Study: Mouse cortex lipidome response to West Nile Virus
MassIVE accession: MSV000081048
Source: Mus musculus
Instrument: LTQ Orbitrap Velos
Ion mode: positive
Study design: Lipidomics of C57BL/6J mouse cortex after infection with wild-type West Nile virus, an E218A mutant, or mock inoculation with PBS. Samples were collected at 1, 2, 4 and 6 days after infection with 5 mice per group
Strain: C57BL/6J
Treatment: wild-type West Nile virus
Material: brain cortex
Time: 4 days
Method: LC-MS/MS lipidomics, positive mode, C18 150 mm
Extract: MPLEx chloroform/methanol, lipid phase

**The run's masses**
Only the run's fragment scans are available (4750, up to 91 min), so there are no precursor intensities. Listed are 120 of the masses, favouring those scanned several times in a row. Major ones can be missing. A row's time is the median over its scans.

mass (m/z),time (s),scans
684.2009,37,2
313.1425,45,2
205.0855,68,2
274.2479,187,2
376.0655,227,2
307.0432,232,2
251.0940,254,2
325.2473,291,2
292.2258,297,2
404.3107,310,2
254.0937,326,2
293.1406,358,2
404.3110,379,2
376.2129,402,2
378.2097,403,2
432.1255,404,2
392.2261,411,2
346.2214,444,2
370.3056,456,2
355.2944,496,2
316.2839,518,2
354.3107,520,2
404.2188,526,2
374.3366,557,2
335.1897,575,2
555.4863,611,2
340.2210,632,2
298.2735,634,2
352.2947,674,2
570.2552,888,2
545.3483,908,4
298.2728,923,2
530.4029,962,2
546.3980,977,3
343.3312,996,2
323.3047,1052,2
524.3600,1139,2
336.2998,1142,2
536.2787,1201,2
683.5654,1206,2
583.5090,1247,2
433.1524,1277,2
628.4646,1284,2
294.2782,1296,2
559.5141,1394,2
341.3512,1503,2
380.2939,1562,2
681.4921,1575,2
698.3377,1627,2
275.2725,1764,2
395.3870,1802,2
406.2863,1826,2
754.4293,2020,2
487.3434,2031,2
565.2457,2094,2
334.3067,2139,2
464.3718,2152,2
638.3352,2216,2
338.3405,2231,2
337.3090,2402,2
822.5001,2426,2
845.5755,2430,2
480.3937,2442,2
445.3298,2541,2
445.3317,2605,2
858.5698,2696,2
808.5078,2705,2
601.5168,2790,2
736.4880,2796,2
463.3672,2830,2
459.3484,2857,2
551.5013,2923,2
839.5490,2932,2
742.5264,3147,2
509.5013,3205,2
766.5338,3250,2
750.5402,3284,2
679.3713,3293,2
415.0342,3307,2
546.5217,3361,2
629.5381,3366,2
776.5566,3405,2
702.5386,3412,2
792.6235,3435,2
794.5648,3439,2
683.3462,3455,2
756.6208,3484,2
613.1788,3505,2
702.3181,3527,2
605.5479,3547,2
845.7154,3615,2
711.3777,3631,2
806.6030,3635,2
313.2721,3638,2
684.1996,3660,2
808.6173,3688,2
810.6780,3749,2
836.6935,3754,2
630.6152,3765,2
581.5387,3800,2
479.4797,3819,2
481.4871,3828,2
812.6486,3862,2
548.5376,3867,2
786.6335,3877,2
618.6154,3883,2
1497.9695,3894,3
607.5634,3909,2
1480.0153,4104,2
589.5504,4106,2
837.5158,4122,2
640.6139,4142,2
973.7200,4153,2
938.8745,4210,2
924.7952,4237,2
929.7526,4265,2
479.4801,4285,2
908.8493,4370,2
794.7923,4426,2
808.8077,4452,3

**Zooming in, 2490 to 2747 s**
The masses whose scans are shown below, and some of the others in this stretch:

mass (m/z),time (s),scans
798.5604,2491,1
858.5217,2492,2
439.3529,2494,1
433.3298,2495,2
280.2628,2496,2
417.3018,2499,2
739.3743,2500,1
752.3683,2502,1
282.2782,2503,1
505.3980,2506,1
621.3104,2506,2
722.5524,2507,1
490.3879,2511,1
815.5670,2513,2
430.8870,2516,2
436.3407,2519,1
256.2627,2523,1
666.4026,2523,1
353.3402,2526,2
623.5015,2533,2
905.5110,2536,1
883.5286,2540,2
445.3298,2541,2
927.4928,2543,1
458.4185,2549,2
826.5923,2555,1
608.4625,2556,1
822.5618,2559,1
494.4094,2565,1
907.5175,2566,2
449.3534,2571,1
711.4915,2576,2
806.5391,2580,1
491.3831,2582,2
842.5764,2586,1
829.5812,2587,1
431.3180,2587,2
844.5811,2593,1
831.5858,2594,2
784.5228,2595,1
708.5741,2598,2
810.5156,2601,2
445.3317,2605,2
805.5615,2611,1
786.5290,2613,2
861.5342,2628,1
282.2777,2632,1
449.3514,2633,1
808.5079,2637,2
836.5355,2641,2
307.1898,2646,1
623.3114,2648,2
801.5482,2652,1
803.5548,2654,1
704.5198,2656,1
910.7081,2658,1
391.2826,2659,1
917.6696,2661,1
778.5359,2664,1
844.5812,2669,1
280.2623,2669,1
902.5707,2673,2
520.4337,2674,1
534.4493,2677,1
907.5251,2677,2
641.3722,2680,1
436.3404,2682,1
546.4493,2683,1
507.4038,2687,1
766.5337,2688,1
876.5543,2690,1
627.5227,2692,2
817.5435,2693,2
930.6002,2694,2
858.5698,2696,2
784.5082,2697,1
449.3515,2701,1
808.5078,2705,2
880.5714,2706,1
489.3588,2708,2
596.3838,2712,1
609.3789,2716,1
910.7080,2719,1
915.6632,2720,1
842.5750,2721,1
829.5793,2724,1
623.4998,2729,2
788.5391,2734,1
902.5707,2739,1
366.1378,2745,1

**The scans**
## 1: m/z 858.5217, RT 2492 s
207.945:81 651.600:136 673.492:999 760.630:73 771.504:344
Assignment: Ion C46H78NNaO10P+, likely [M+Na]+ of C46H78NO10P; structure open. Confidence 0.91. Likely class: Glycerophospholipids. A better scan would help confirm this.

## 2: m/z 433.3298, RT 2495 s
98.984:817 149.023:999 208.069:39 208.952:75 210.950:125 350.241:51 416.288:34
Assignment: Tentative composition C27H45O4+. Confidence 0.58.
Ranked candidates for C27H44O4 [M+H]+:
- 2-O-decyl 1-O-nonyl benzene-1,2-dicarboxylate, CCCCCCCCCCOC(=O)c1ccccc1C(=O)OCCCCCCCCC 0.16
- none of these 0.84

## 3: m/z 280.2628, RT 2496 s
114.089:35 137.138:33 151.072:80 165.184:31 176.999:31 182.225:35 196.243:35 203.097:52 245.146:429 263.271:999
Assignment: Composition C18H34NO+; not identified further. A better scan would help confirm this. Much of the strong signal is not assigned to this ion.

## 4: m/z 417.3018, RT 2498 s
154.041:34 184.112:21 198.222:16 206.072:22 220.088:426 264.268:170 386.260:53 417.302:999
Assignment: Losses from the precursor: CH5N to 386.260. Formula candidates: C26H42ClN2+ 0.25. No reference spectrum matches.

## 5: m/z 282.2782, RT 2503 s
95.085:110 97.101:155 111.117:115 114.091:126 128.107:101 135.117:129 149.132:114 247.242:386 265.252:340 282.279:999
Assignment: Losses from the precursor: NH3 to 265.252, H2O + NH3 to 247.242. Assigned ions: 265.252 C18H33O+, 247.242 C18H31+, 135.117 C10H15+, 97.101 C7H13+. A weak lead: FA 18:1 amide, C18H35NO, [M+H]+. Confidence 0.50.

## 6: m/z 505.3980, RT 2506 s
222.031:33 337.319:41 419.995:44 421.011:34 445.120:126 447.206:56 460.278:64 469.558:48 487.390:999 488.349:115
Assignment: Losses from the precursor: H2O to 487.390. Tentative composition C30H53N2O4+. Confidence 0.80.

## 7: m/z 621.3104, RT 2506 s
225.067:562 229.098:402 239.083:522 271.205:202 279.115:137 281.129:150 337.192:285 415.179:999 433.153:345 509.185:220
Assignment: Tentative composition C33H51O7P2+. Confidence 0.52.

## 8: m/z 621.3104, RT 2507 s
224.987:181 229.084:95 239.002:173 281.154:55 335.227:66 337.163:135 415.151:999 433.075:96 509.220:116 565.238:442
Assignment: Tentative composition C33H51O7P2+. A better scan would help confirm this.

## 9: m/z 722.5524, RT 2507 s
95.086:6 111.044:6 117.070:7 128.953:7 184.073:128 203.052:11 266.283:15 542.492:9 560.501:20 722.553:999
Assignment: Losses from the precursor: C6H10O5 to 560.501. Low-mass fragments fit 117.070 C9H9+, 111.044 C6H7O2+. Formula candidates: C40H77NNaO8+ 0.10. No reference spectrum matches.

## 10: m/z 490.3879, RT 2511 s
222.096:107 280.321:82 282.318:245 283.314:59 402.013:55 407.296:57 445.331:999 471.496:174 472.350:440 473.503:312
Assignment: Losses from the precursor: C2H7N to 445.331. Tentative composition C30H52NO4+.

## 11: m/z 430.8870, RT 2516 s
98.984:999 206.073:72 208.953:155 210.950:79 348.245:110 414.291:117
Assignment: Likely inorganic or metal-containing ion. A better scan would help confirm this. Confidence 0.78.

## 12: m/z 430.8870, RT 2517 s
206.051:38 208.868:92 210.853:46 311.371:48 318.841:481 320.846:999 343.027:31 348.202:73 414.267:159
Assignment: Likely inorganic or metal-containing ion. A better scan would help confirm this. Confidence 0.77.

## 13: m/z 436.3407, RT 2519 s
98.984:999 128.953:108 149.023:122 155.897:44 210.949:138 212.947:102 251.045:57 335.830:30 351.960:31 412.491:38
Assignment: Tentative composition C26H46NO4+. Much of the strong signal is not assigned to this ion.

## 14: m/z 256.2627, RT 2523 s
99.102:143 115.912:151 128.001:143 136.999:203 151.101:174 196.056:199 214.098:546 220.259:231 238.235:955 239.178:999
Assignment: Tentative composition C16H34NO+.

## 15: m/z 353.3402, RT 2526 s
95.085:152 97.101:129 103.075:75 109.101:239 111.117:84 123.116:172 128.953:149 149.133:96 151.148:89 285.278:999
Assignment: Losses from the precursor: C5H8 to 285.278. Ion C23H45O2+, likely [M+H]+ of C23H44O2; structure open. Confidence 0.89.

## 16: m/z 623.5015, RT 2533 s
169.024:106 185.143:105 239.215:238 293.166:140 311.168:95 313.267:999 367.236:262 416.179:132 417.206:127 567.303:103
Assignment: Composition C41H67O4+; not identified further. A better scan would help confirm this. Much of the strong signal is not assigned to this ion.

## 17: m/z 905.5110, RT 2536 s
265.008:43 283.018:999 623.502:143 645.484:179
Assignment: [M+Na]+ of PI 38:6, C47H79O13P. Confidence 0.98.

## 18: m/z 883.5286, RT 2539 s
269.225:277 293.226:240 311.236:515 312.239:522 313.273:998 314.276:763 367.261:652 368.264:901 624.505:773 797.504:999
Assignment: Elutes with scan 17, and together they fit one molecule, C47H79O13P, as [M+Na]+ there and [M+H]+ here. That would make the ion C47H80O13P+.

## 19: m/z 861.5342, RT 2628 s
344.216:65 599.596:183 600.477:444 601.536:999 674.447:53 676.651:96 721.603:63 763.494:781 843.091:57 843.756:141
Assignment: Tentative composition C45H80O13P+. The selected precursor is its M+2 isotope peak.

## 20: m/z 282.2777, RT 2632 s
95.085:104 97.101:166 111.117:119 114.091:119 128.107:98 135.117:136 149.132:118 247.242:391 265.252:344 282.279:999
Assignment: Losses from the precursor: NH3 to 265.252, H2O + NH3 to 247.242. A weak lead: FA 18:1 amide, C18H35NO, [M+H]+. Confidence 0.50.

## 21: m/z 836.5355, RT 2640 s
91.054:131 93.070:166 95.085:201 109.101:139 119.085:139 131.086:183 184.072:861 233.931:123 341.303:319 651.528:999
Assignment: A weak lead: PS 40:6, C46H78NO10P, [M+H]+. A better scan would help confirm this. Confidence 0.55.

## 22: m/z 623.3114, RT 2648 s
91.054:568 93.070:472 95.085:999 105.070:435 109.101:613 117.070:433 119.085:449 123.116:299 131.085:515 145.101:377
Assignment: Low-mass fragments fit 131.085 C10H11+, 109.101 C8H13+, 95.085 C7H11+, 93.070 C7H9+, 91.054 C7H7+. Commonly read as 91.054 (benzyl or tropylium), though other structures fit. No confident formula. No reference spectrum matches.

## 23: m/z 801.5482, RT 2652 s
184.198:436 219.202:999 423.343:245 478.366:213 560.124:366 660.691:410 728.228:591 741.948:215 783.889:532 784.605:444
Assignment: Tentative composition C48H73N4O6+. Another ion of the same compound would help confirm this. Much of the strong signal is not assigned to this ion.

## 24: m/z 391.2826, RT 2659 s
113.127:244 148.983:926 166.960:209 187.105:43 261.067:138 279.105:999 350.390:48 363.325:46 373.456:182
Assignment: Tentative composition C24H39O4+. A better scan would help confirm this. Much of the strong signal is not assigned to this ion.

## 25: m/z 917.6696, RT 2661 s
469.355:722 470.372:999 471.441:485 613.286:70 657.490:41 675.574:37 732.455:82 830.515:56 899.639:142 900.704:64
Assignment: Assigned ions: 471.441 C29H59O4+, 469.355 C26H50N2O3P+. Tentative composition C53H94N2O8P+. Confidence 0.53.

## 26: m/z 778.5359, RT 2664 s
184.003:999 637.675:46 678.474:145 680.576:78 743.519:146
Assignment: Likely the lipid PC 36:6 (C44H76NO8P, [M+H]+). A better scan would help confirm this. Confidence 0.71.

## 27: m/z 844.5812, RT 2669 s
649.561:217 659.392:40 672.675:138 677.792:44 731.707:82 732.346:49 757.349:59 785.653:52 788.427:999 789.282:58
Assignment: Tentative composition C49H83NO8P+. Much of the strong signal is not assigned to this ion.

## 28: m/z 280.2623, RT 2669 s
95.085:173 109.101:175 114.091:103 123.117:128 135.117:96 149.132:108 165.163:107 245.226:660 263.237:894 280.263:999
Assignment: Losses from the precursor: NH3 to 263.237, H2O + NH3 to 245.226. Fragment formulas: 263.237 C18H31O+, 245.226 C18H29+. Likely the lipid FA 18:2 amide (C18H33NO, [M+H]+). Confidence 0.75.

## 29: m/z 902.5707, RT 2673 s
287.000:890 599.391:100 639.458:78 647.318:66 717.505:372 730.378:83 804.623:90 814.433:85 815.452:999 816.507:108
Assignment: Composition C47H85NO13P+; not identified further. Confidence 0.96. Likely class: Glycerophospholipids. Another ion of the same compound would help confirm this.

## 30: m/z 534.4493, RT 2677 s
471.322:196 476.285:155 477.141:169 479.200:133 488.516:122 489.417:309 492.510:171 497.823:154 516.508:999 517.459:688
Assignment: Tentative composition C33H60NO4+. A better scan would help confirm this. Much of the strong signal is not assigned to this ion.

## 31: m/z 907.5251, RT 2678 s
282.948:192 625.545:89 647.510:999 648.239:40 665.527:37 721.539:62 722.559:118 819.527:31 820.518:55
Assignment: Ion C47H81NaO13P+, likely [M+Na]+ of C47H81O13P; structure open. Confidence 0.91. Likely class: Glycerophospholipids. A better scan would help confirm this.

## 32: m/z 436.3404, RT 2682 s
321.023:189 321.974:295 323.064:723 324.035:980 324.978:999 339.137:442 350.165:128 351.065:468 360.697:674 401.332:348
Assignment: Tentative composition C26H46NO4+. Much of the strong signal is not assigned to this ion.

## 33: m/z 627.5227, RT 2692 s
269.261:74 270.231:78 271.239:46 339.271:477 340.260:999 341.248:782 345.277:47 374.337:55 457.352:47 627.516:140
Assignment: Tentative composition C41H69O4+.

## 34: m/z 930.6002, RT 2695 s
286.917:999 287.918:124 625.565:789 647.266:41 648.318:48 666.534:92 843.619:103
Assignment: Tentative composition C49H89NO13P+. A better scan would help confirm this.

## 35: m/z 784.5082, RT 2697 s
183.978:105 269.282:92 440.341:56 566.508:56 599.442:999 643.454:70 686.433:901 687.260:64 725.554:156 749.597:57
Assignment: Composition C42H75NO10P+; not identified further. A better scan would help confirm this. Confidence 0.97.

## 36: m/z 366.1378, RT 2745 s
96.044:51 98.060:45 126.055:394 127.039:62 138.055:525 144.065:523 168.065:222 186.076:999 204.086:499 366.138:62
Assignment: Assigned product ions: 204.086 C8H14NO5+, 186.076 C8H12NO4+, 168.065 C8H10NO3+, 144.065 C6H10NO3+, 138.055 C7H8NO2+, 126.055 C6H8NO2+. Composition C14H24NO10+; not identified further. Confidence 1.00.

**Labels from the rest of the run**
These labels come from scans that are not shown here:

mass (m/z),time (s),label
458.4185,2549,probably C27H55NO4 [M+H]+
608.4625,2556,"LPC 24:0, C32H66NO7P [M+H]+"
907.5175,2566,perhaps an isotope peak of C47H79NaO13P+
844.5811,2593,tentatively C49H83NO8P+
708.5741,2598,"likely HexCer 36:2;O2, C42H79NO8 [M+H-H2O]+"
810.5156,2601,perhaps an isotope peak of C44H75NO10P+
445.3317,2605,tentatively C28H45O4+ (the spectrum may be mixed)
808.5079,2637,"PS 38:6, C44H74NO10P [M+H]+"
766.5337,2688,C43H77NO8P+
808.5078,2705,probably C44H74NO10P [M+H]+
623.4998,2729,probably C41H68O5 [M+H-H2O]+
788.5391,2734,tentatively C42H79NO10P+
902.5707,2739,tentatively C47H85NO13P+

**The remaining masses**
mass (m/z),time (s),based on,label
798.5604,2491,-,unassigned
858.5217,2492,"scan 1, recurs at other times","probably C46H78NO10P [M+Na]+ (perhaps background, or a peak's tail)"
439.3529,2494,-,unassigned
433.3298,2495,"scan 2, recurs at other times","tentatively C27H45O4+ (perhaps background, or a peak's tail)"
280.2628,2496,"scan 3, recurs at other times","probably C18H34NO+ (the spectrum may be mixed) (perhaps background, or a peak's tail)"
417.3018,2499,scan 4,unassigned
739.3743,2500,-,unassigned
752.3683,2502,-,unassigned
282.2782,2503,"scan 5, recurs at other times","tentatively FA 18:1 amide, C18H35NO [M+H]+, usually a lab contaminant (perhaps background, or a peak's tail)"
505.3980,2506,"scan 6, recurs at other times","tentatively C30H53N2O4+ (perhaps background, or a peak's tail)"
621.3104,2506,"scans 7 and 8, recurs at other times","tentatively C33H51O7P2+ (perhaps background, or a peak's tail)"
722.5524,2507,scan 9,unassigned
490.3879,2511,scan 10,tentatively C30H52NO4+
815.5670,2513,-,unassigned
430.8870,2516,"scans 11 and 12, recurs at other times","probably an inorganic or metal-containing ion (perhaps background, or a peak's tail)"
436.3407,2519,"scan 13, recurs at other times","tentatively C26H46NO4+ (the spectrum may be mixed) (perhaps background, or a peak's tail)"
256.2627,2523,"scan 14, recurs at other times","tentatively C16H34NO+ (perhaps background, or a peak's tail)"
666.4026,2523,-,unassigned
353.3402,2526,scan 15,probably C23H44O2 [M+H]+
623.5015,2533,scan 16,probably C41H67O4+ (the spectrum may be mixed)
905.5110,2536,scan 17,"PI 38:6, C47H79O13P [M+Na]+"
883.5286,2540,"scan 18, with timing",probably [M+H]+ of the molecule that gives 905.5110 (PI 38:6)
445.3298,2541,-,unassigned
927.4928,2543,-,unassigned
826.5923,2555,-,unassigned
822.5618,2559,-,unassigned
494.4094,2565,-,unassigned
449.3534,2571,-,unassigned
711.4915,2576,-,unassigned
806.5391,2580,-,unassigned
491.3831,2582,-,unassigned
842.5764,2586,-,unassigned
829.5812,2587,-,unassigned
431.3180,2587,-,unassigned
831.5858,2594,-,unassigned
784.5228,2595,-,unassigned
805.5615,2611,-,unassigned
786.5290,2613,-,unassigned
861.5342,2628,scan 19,perhaps an isotope peak of C45H80O13P+
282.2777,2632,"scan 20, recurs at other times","tentatively FA 18:1 amide, C18H35NO [M+H]+, usually a lab contaminant (perhaps background, or a peak's tail)"
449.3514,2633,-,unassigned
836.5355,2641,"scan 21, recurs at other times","tentatively PS 40:6, C46H78NO10P [M+H]+ (perhaps background, or a peak's tail)"
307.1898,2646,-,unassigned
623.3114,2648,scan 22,unassigned
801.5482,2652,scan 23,tentatively C48H73N4O6+ (the spectrum may be mixed)
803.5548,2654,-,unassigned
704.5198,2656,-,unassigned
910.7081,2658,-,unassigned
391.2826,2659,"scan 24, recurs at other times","tentatively C24H39O4+ (the spectrum may be mixed) (perhaps background, or a peak's tail)"
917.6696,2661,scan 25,tentatively C53H94N2O8P+
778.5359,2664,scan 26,"likely PC 36:6, C44H76NO8P [M+H]+"
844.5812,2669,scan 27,tentatively C49H83NO8P+ (the spectrum may be mixed)
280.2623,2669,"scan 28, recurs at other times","likely FA 18:2 amide, C18H33NO [M+H]+ (perhaps background, or a peak's tail)"
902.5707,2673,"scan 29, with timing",probably [M+NH4]+ of the molecule that gives 907.5251 (C47H81O13P)
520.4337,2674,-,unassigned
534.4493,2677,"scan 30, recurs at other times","tentatively C33H60NO4+ (the spectrum may be mixed) (perhaps background, or a peak's tail)"
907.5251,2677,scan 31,probably C47H81O13P [M+Na]+
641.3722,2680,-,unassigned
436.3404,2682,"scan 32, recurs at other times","tentatively C26H46NO4+ (the spectrum may be mixed) (perhaps background, or a peak's tail)"
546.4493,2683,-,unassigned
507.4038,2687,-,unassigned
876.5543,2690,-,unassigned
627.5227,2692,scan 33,perhaps an isotope peak of C41H69O4+
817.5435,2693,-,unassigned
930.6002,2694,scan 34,tentatively C49H89NO13P+
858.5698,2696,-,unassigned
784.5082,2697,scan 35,probably C42H75NO10P+
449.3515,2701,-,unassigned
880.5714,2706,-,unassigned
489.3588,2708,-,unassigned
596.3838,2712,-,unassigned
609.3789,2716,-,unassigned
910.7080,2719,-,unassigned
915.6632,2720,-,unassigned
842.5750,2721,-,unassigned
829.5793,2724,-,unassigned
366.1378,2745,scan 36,C14H24NO10+

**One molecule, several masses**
- At 2536 s, 2 masses probably come from one molecule, PI 38:6 (C47H79O13P): 905.5110 [M+Na]+ and 883.5286 [M+H]+.
- At 2677 s, 2 masses probably come from one molecule, C47H81O13P: 907.5251 [M+Na]+ and 902.5707 [M+NH4]+.